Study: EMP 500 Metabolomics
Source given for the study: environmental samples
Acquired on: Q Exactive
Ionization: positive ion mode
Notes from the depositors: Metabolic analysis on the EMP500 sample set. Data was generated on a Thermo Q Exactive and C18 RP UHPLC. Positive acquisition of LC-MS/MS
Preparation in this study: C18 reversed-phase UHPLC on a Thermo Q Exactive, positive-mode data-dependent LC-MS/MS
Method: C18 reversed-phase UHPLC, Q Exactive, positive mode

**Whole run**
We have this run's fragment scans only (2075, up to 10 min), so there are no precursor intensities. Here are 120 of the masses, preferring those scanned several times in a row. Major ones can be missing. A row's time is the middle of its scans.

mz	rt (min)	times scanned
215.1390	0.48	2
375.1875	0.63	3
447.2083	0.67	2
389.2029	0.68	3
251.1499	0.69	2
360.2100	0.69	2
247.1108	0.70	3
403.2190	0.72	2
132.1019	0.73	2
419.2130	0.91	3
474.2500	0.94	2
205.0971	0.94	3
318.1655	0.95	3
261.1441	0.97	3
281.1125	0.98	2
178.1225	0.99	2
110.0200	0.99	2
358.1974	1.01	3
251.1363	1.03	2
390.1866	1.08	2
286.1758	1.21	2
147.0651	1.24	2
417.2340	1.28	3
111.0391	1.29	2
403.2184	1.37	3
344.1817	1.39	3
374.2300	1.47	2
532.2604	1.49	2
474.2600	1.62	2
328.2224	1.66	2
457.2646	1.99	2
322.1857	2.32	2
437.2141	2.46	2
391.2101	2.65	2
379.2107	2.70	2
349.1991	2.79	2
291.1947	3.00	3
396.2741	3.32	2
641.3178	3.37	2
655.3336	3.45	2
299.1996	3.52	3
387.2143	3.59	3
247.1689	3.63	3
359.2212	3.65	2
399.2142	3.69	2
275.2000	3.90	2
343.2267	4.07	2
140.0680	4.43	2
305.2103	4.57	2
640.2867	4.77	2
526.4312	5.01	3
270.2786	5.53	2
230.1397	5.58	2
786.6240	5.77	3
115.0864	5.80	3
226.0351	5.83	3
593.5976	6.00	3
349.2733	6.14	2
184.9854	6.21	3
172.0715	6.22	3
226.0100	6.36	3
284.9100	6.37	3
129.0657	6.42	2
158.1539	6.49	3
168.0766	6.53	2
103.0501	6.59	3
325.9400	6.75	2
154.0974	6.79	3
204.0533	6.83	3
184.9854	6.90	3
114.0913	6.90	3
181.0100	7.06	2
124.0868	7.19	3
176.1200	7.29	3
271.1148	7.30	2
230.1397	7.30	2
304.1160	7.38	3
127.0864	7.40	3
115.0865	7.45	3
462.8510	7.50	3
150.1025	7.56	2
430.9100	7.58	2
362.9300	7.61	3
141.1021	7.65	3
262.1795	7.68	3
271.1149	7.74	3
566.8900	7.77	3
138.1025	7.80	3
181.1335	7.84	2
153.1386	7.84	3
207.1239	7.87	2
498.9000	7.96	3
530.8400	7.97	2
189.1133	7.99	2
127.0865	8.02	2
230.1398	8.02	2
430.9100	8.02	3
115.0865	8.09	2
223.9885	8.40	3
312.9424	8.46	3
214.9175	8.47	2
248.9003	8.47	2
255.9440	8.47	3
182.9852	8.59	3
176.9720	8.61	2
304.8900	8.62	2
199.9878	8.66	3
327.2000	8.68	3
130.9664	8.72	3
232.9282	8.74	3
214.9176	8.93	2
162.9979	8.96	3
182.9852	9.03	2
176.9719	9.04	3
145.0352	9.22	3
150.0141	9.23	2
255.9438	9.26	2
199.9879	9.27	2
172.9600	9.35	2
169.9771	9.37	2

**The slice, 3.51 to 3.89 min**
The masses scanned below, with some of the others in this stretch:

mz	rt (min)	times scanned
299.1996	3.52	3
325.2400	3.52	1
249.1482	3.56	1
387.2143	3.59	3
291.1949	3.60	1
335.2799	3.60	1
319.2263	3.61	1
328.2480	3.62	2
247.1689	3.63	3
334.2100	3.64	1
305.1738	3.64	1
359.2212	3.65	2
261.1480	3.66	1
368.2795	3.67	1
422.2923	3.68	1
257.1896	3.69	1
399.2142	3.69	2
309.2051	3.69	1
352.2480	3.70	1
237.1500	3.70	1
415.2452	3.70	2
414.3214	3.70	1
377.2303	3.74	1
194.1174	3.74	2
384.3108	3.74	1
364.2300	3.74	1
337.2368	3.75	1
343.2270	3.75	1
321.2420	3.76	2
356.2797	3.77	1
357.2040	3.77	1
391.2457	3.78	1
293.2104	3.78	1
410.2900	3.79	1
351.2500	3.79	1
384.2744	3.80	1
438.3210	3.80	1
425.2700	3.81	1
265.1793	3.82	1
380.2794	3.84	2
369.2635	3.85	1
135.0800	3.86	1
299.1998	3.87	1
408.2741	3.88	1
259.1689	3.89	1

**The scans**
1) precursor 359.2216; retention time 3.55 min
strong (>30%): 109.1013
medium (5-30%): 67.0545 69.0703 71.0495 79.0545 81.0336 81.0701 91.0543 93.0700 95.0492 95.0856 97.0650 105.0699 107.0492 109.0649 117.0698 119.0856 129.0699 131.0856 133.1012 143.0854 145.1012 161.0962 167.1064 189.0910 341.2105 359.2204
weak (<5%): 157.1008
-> The ion is C22H31O4+. (p = 1.00).
Peak formulas, by exact mass: 359.2204 C22H31O4+ (precursor); 341.2105 C22H29O3+ (loss of H2O); 189.0910 C12H13O2+ (loss of C10H18O2); 167.1064 C10H15O2+ (loss of C12H16O2); 161.0962 C11H13O+ (loss of C11H18O3); 157.1008 C12H13+; 145.1012 C11H13+; 143.0854 C11H11+; 133.1012 C10H13+; 131.0856 C10H11+; 129.0699 C10H9+; 119.0856 C9H11+; 117.0698 C9H9+; 109.1013 C8H13+; 109.0649 C7H9O+; 107.0492 C7H7O+; 105.0699 C8H9+; 97.0650 C6H9O+; 95.0856 C7H11+; 95.0492 C6H7O+; 93.0700 C7H9+; 91.0543 C7H7+; 81.0701 C6H9+; 81.0336 C5H5O+; 79.0545 C6H7+; 71.0495 C4H7O+; 69.0703 C5H9+; 67.0545 C5H7+

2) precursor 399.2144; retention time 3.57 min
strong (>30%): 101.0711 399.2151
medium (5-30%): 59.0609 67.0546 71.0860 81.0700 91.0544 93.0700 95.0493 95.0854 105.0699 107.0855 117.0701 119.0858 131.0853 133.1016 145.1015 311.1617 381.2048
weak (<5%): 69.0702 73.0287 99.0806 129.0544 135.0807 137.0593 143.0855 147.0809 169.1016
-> Best ion formula, uncertain: C22H32NaO5+. A better scan would help confirm this. (p = 0.71).
Peak formulas, by exact mass: 399.2151 C22H32NaO5+ (precursor); 381.2048 C22H30NaO4+ (loss of H2O); 311.1617 C18H24NaO3+ (loss of C4H8O2); 169.1016 C13H13+; 147.0809 C10H11O+; 145.1015 C11H13+; 143.0855 C11H11+; 137.0593 C8H9O2+; 135.0807 C9H11O+; 133.1016 C10H13+; 131.0853 C10H11+; 129.0544 C6H9O3+; 119.0858 C9H11+; 117.0701 C9H9+; 107.0855 C8H11+; 105.0699 C8H9+; 99.0806 C6H11O+; 95.0854 C7H11+; 95.0493 C6H7O+; 93.0700 C7H9+; 91.0544 C7H7+; 81.0700 C6H9+; 73.0287 C3H5O2+; 71.0860 C5H11+; 69.0702 C5H9+; 67.0546 C5H7+

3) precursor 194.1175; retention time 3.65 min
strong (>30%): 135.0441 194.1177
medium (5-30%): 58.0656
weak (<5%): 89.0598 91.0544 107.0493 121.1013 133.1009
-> The ion is C11H16NO2+. (p = 1.00).
Possible structures for C11H16NO2 [M]+ (probability): 0.15 (4-carboxyphenyl)methyl-trimethylazanium, C[N+](C)(C)Cc1ccc(C(=O)O)cc1; 0.85 something else
Peak formulas, by exact mass: 194.1177 C11H16NO2+ (precursor); 135.0441 C8H7O2+ (loss of C3H9N); 133.1009 C10H13+ (loss of CH3NO2); 121.1013 C9H13+ (loss of C2H3NO2); 107.0493 C7H7O+ (loss of C4H9NO); 91.0544 C7H7+ (loss of C4H9NO2); 58.0656 C3H8N+ (loss of C8H8O2)

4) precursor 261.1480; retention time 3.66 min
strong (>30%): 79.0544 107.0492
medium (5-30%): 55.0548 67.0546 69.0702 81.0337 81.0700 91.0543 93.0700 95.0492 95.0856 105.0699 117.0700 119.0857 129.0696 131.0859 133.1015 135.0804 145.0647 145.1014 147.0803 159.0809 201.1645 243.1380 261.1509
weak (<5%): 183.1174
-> The ion is C16H21O3+. (p = 1.00).
Peak formulas, by exact mass: 261.1509 C16H21O3+ (precursor); 243.1380 C16H19O2+ (loss of H2O); 183.1174 C14H15+ (loss of C2H6O3); 159.0809 C11H11O+ (loss of C5H10O2); 147.0803 C10H11O+ (loss of C6H10O2); 145.1014 C11H13+ (loss of C5H8O3); 145.0647 C10H9O+ (loss of C6H12O2); 135.0804 C9H11O+ (loss of C7H10O2); 133.1015 C10H13+ (loss of C6H8O3); 131.0859 C10H11+ (loss of C6H10O3); 129.0696 C10H9+ (loss of C6H12O3); 119.0857 C9H11+ (loss of C7H10O3); 117.0700 C9H9+ (loss of C7H12O3); 107.0492 C7H7O+ (loss of C9H14O2); 105.0699 C8H9+ (loss of C8H12O3); 95.0856 C7H11+ (loss of C9H10O3); 95.0492 C6H7O+ (loss of C10H14O2); 93.0700 C7H9+ (loss of C9H12O3); 91.0543 C7H7+ (loss of C9H14O3); 81.0700 C6H9+ (loss of C10H12O3); 81.0337 C5H5O+ (loss of C11H16O2); 79.0544 C6H7+ (loss of C10H14O3); 69.0702 C5H9+ (loss of C11H12O3); 67.0546 C5H7+ (loss of C11H14O3); 55.0548 C4H7+

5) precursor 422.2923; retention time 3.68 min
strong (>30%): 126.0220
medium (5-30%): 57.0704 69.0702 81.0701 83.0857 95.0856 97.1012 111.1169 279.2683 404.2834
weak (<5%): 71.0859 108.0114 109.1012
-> C21H44NO5S+; most likely C21H43NO5S as [M+H]+. No structure assigned. (p = 0.94).
Peak formulas, by exact mass: 404.2834 C21H42NO4S+ (loss of H2O); 279.2683 C19H35O+; 126.0220 C2H8NO3S+; 111.1169 C8H15+; 109.1012 C8H13+; 108.0114 C2H6NO2S+; 97.1012 C7H13+; 95.0856 C7H11+; 83.0857 C6H11+; 81.0701 C6H9+; 71.0859 C5H11+; 69.0702 C5H9+; 57.0704 C4H9+

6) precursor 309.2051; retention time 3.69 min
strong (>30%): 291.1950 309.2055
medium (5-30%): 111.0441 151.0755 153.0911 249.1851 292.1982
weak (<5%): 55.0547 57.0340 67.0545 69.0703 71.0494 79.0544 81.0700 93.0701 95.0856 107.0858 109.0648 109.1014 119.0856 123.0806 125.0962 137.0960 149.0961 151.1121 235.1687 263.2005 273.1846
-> The ion is C18H29O4+. (p = 0.99).
Peak formulas, by exact mass: 309.2055 C18H29O4+ (precursor); 291.1950 C18H27O3+ (loss of H2O); 273.1846 C18H25O2+ (loss of 2 H2O); 263.2005 C17H27O2+ (loss of CH2O2); 249.1851 C16H25O2+ (loss of C2H4O2); 235.1687 C15H23O2+ (loss of C3H6O2); 153.0911 C9H13O2+ (loss of C9H16O2); 151.1121 C10H15O+ (loss of C8H14O3); 151.0755 C9H11O2+ (loss of C9H18O2); 149.0961 C10H13O+ (loss of C8H16O3); 137.0960 C9H13O+ (loss of C9H16O3); 125.0962 C8H13O+ (loss of C10H16O3); 123.0806 C8H11O+ (loss of C10H18O3); 119.0856 C9H11+ (loss of C9H18O4); 111.0441 C6H7O2+ (loss of C12H22O2); 109.1014 C8H13+; 109.0648 C7H9O+; 107.0858 C8H11+; 95.0856 C7H11+; 93.0701 C7H9+; 81.0700 C6H9+; 79.0544 C6H7+; 71.0494 C4H7O+; 69.0703 C5H9+; 67.0545 C5H7+; 57.0340 C3H5O+; 55.0547 C4H7+

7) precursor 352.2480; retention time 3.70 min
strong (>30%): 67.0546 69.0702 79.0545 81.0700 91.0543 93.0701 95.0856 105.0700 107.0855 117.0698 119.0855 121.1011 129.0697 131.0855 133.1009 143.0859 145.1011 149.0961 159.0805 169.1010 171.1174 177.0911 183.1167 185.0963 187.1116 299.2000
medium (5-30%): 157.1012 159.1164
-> The ion is C20H34NO4+. (p = 1.00).
Peak formulas, by exact mass: 299.2000 C20H27O2+ (loss of 2 H2O + NH3); 187.1116 C13H15O+; 185.0963 C13H13O+; 183.1167 C14H15+; 177.0911 C11H13O2+ (loss of C9H21NO2); 171.1174 C13H15+; 169.1010 C13H13+; 159.1164 C12H15+ (loss of C8H19NO4); 159.0805 C11H11O+; 157.1012 C12H13+; 149.0961 C10H13O+; 145.1011 C11H13+; 143.0859 C11H11+; 133.1009 C10H13+; 131.0855 C10H11+; 129.0697 C10H9+; 121.1011 C9H13+; 119.0855 C9H11+; 117.0698 C9H9+; 107.0855 C8H11+; 105.0700 C8H9+; 95.0856 C7H11+; 93.0701 C7H9+; 91.0543 C7H7+; 81.0700 C6H9+; 79.0545 C6H7+; 69.0702 C5H9+; 67.0546 C5H7+

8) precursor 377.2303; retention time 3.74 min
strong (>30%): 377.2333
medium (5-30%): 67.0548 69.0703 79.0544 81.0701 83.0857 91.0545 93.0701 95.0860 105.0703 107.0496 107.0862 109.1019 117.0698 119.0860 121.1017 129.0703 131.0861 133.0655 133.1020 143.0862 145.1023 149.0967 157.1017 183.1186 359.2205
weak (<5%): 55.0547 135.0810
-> The ion is C22H33O5+. (p = 1.00).
Peak formulas, by exact mass: 377.2333 C22H33O5+ (precursor); 359.2205 C22H31O4+ (loss of H2O); 157.1017 C12H13+; 149.0967 C10H13O+; 143.0862 C11H11+; 135.0810 C9H11O+; 133.1020 C10H13+; 133.0655 C9H9O+; 131.0861 C10H11+; 129.0703 C10H9+; 121.1017 C9H13+; 119.0860 C9H11+; 117.0698 C9H9+; 109.1019 C8H13+; 107.0862 C8H11+; 107.0496 C7H7O+; 105.0703 C8H9+; 95.0860 C7H11+; 93.0701 C7H9+; 91.0545 C7H7+; 83.0857 C6H11+; 81.0701 C6H9+; 79.0544 C6H7+; 69.0703 C5H9+; 67.0548 C5H7+; 55.0547 C4H7+

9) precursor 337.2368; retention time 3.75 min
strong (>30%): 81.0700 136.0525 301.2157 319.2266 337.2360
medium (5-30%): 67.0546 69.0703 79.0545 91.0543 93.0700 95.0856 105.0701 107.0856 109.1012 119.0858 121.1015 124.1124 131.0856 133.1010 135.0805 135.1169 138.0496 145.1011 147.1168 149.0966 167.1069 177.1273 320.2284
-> The ion is C20H33O4+. (p = 1.00).
Peak formulas, by exact mass: 337.2360 C20H33O4+ (precursor); 319.2266 C20H31O3+ (loss of H2O); 301.2157 C20H29O2+ (loss of 2 H2O); 177.1273 C12H17O+ (loss of C8H16O3); 167.1069 C10H15O2+ (loss of C10H18O2); 149.0966 C10H13O+ (loss of C10H20O3); 147.1168 C11H15+ (loss of C9H18O4); 145.1011 C11H13+ (loss of C9H20O4); 136.0525 C8H8O2+•; 135.1169 C10H15+; 135.0805 C9H11O+; 133.1010 C10H13+; 131.0856 C10H11+; 121.1015 C9H13+; 119.0858 C9H11+; 109.1012 C8H13+; 107.0856 C8H11+; 105.0701 C8H9+; 95.0856 C7H11+; 93.0700 C7H9+; 91.0543 C7H7+; 81.0700 C6H9+; 79.0545 C6H7+; 69.0703 C5H9+; 67.0546 C5H7+

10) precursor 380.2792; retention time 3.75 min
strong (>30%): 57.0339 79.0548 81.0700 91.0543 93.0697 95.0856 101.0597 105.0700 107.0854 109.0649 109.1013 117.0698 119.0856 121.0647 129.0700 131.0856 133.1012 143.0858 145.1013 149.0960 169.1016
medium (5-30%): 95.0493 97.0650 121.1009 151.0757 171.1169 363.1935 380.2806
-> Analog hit: 7-hydroxy-1,4a-dimethyl-9-oxo-7-propan-2-yl-2,3,4,4b,5,6,10,10a-octahydrophenanthrene-1-carboxylic acid | CC(C)C1(O)C=C2C(=O)CC3C(C)(C(=O)O)CCCC3(C)C2CC1 | [M+NH4]+ | delta +28.0313 | +C2H4. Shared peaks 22, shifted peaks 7. So [M+NH4]+ of C22H34O4. The formula is firmer than the structure.
Peak formulas, by exact mass: 380.2806 C22H38NO4+ (precursor); 171.1169 C13H15+; 169.1016 C13H13+; 149.0960 C10H13O+; 145.1013 C11H13+; 143.0858 C11H11+; 133.1012 C10H13+; 131.0856 C10H11+; 129.0700 C10H9+; 121.1009 C9H13+; 121.0647 C8H9O+; 119.0856 C9H11+; 117.0698 C9H9+; 109.1013 C8H13+; 109.0649 C7H9O+; 107.0854 C8H11+; 105.0700 C8H9+; 97.0650 C6H9O+; 95.0856 C7H11+; 95.0493 C6H7O+; 93.0697 C7H9+; 91.0543 C7H7+; 81.0700 C6H9+; 79.0548 C6H7+

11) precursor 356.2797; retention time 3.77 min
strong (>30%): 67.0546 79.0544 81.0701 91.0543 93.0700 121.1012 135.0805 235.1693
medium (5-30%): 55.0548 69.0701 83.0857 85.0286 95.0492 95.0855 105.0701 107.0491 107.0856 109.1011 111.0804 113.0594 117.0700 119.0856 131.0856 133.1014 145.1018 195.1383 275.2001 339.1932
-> Best ion formula, uncertain: C20H38NO4+. (p = 0.81).
Peak formulas, by exact mass: 275.2001 C18H27O2+; 195.1383 C12H19O2+ (loss of C8H19NO2); 145.1018 C11H13+; 135.0805 C9H11O+; 133.1014 C10H13+; 131.0856 C10H11+; 121.1012 C9H13+; 119.0856 C9H11+; 117.0700 C9H9+; 113.0594 C6H9O2+; 111.0804 C7H11O+; 109.1011 C8H13+; 107.0856 C8H11+; 107.0491 C7H7O+; 105.0701 C8H9+; 95.0855 C7H11+; 95.0492 C6H7O+; 93.0700 C7H9+; 91.0543 C7H7+; 85.0286 C4H5O2+; 83.0857 C6H11+; 81.0701 C6H9+; 79.0544 C6H7+; 69.0701 C5H9+; 67.0546 C5H7+; 55.0548 C4H7+

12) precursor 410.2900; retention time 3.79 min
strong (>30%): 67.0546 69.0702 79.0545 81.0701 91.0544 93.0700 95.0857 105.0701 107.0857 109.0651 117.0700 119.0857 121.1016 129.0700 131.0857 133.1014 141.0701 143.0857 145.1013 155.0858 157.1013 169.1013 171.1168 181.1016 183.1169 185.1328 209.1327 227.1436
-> C23H40NO5+; most likely C23H36O5 as [M+NH4]+. No structure assigned. (p = 0.94).
Peak formulas, by exact mass: 209.1327 C16H17+; 185.1328 C14H17+; 183.1169 C14H15+; 181.1016 C14H13+; 171.1168 C13H15+; 169.1013 C13H13+; 157.1013 C12H13+; 155.0858 C12H11+; 145.1013 C11H13+; 143.0857 C11H11+; 141.0701 C11H9+; 133.1014 C10H13+; 131.0857 C10H11+; 129.0700 C10H9+; 121.1016 C9H13+; 119.0857 C9H11+; 117.0700 C9H9+; 109.0651 C7H9O+; 107.0857 C8H11+; 105.0701 C8H9+; 95.0857 C7H11+; 93.0700 C7H9+; 91.0544 C7H7+; 81.0701 C6H9+; 79.0545 C6H7+; 69.0702 C5H9+; 67.0546 C5H7+

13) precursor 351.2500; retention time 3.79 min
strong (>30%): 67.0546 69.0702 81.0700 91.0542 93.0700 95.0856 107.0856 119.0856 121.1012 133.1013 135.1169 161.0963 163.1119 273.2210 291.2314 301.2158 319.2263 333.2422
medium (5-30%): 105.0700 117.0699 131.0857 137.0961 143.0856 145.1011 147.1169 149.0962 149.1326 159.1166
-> The ion is C21H35O4+. (p = 1.00).
Peak formulas, by exact mass: 333.2422 C21H33O3+ (loss of H2O); 319.2263 C20H31O3+ (loss of CH4O); 301.2158 C20H29O2+; 291.2314 C19H31O2+ (loss of C2H4O2); 273.2210 C19H29O+ (loss of C2H6O3); 163.1119 C11H15O+ (loss of C10H20O3); 161.0963 C11H13O+ (loss of C10H22O3); 159.1166 C12H15+ (loss of C9H20O4); 149.1326 C11H17+; 149.0962 C10H13O+; 147.1169 C11H15+; 145.1011 C11H13+; 143.0856 C11H11+; 137.0961 C9H13O+; 135.1169 C10H15+; 133.1013 C10H13+; 131.0857 C10H11+; 121.1012 C9H13+; 119.0856 C9H11+; 117.0699 C9H9+; 107.0856 C8H11+; 105.0700 C8H9+; 95.0856 C7H11+; 93.0700 C7H9+; 91.0542 C7H7+; 81.0700 C6H9+; 69.0702 C5H9+; 67.0546 C5H7+

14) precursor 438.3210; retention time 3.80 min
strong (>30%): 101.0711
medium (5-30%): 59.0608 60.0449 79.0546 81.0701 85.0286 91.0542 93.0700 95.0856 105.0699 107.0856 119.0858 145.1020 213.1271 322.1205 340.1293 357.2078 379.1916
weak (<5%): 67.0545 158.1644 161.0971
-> Best ion formula, uncertain: C25H44NO5+. Much of the strong signal is not assigned to this ion.

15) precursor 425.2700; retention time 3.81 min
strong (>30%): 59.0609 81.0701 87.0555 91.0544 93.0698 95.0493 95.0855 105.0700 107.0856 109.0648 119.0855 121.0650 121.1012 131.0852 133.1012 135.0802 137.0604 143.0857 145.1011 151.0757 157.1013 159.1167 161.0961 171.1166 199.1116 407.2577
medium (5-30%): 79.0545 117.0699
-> C27H37O4+; most likely C27H36O4 as [M+H]+. No structure assigned. (p = 0.74).
Peak formulas, by exact mass: 407.2577 C27H35O3+ (loss of H2O); 199.1116 C14H15O+; 171.1166 C13H15+; 161.0961 C11H13O+; 159.1167 C12H15+; 157.1013 C12H13+; 151.0757 C9H11O2+; 145.1011 C11H13+; 143.0857 C11H11+; 137.0604 C8H9O2+; 135.0802 C9H11O+; 133.1012 C10H13+; 131.0852 C10H11+; 121.1012 C9H13+; 121.0650 C8H9O+; 119.0855 C9H11+; 117.0699 C9H9+; 109.0648 C7H9O+; 107.0856 C8H11+; 105.0700 C8H9+; 95.0855 C7H11+; 95.0493 C6H7O+; 93.0698 C7H9+; 91.0544 C7H7+; 81.0701 C6H9+; 79.0545 C6H7+

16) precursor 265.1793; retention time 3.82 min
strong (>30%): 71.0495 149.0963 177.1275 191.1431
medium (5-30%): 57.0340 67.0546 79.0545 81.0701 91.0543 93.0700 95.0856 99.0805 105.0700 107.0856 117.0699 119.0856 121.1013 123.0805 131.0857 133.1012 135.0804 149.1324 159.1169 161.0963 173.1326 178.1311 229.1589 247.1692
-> The ion is C16H25O3+. (p = 1.00).
Peak formulas, by exact mass: 247.1692 C16H23O2+ (loss of H2O); 229.1589 C16H21O+ (loss of 2 H2O); 191.1431 C13H19O+ (loss of C3H6O2); 177.1275 C12H17O+ (loss of C4H8O2); 173.1326 C13H17+ (loss of C3H8O3); 161.0963 C11H13O+ (loss of C5H12O2); 159.1169 C12H15+ (loss of C4H10O3); 149.1324 C11H17+ (loss of C5H8O3); 149.0963 C10H13O+ (loss of C6H12O2); 135.0804 C9H11O+ (loss of C7H14O2); 133.1012 C10H13+ (loss of C6H12O3); 131.0857 C10H11+ (loss of C6H14O3); 123.0805 C8H11O+ (loss of C8H14O2); 121.1013 C9H13+ (loss of C7H12O3); 119.0856 C9H11+ (loss of C7H14O3); 117.0699 C9H9+ (loss of C7H16O3); 107.0856 C8H11+ (loss of C8H14O3); 105.0700 C8H9+ (loss of C8H16O3); 99.0805 C6H11O+ (loss of C10H14O2); 95.0856 C7H11+ (loss of C9H14O3); 93.0700 C7H9+ (loss of C9H16O3); 91.0543 C7H7+ (loss of C9H18O3); 81.0701 C6H9+ (loss of C10H16O3); 79.0545 C6H7+ (loss of C10H18O3); 71.0495 C4H7O+ (loss of C12H18O2); 67.0546 C5H7+ (loss of C11H18O3); 57.0340 C3H5O+

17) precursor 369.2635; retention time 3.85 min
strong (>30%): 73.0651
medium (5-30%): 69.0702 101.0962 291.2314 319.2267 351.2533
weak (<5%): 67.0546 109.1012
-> The ion is C21H37O5+. (p = 0.99).
Peak formulas, by exact mass: 351.2533 C21H35O4+ (loss of H2O); 319.2267 C20H31O3+; 291.2314 C19H31O2+ (loss of C2H6O3); 109.1012 C8H13+; 101.0962 C6H13O+; 73.0651 C4H9O+; 69.0702 C5H9+; 67.0546 C5H7+

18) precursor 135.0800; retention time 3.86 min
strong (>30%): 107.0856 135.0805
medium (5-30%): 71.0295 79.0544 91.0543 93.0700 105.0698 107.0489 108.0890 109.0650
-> The ion is C9H11O+. (p = 1.00).
Peak formulas, by exact mass: 135.0805 C9H11O+ (precursor); 109.0650 C7H9O+ (loss of C2H2); 107.0856 C8H11+ (loss of CO); 107.0489 C7H7O+ (loss of C2H4); 105.0698 C8H9+ (loss of CH2O); 93.0700 C7H9+ (loss of C2H2O); 91.0543 C7H7+ (loss of C2H4O); 79.0544 C6H7+ (loss of C3H4O)

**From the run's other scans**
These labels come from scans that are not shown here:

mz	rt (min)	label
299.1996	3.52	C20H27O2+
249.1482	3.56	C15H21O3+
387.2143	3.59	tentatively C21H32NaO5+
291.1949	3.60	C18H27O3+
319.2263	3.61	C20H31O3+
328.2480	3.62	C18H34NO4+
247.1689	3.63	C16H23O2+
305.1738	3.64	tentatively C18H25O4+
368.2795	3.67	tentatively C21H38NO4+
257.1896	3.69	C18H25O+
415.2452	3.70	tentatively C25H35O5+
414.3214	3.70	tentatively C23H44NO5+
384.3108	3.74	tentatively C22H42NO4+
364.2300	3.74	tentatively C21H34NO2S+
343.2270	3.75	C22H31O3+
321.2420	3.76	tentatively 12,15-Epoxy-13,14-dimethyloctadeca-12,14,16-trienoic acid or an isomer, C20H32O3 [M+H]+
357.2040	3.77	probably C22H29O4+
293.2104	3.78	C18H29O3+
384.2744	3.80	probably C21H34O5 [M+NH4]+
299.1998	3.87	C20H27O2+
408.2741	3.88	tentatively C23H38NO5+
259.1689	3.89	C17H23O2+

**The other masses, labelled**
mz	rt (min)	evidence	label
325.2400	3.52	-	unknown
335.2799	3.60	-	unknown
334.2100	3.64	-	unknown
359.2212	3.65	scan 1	C22H31O4+
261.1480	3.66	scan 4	C16H21O3+
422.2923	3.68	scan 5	probably C21H43NO5S [M+H]+
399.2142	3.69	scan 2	tentatively C22H32NaO5+
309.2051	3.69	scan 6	C18H29O4+
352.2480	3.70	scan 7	C20H34NO4+
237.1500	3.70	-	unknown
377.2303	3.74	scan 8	C22H33O5+
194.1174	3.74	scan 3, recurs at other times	C11H16NO2+ (perhaps background, or a peak's tail)
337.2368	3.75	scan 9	C20H33O4+
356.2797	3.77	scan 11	tentatively C20H38NO4+
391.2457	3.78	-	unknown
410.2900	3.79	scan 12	probably C23H36O5 [M+NH4]+
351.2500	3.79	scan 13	C21H35O4+
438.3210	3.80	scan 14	tentatively C25H44NO5+ (the spectrum may be mixed)
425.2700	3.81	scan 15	probably C27H36O4 [M+H]+
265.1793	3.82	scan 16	C16H25O3+
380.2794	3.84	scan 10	probably C22H34O4 [M+NH4]+
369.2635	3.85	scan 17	C21H37O5+
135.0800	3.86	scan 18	C9H11O+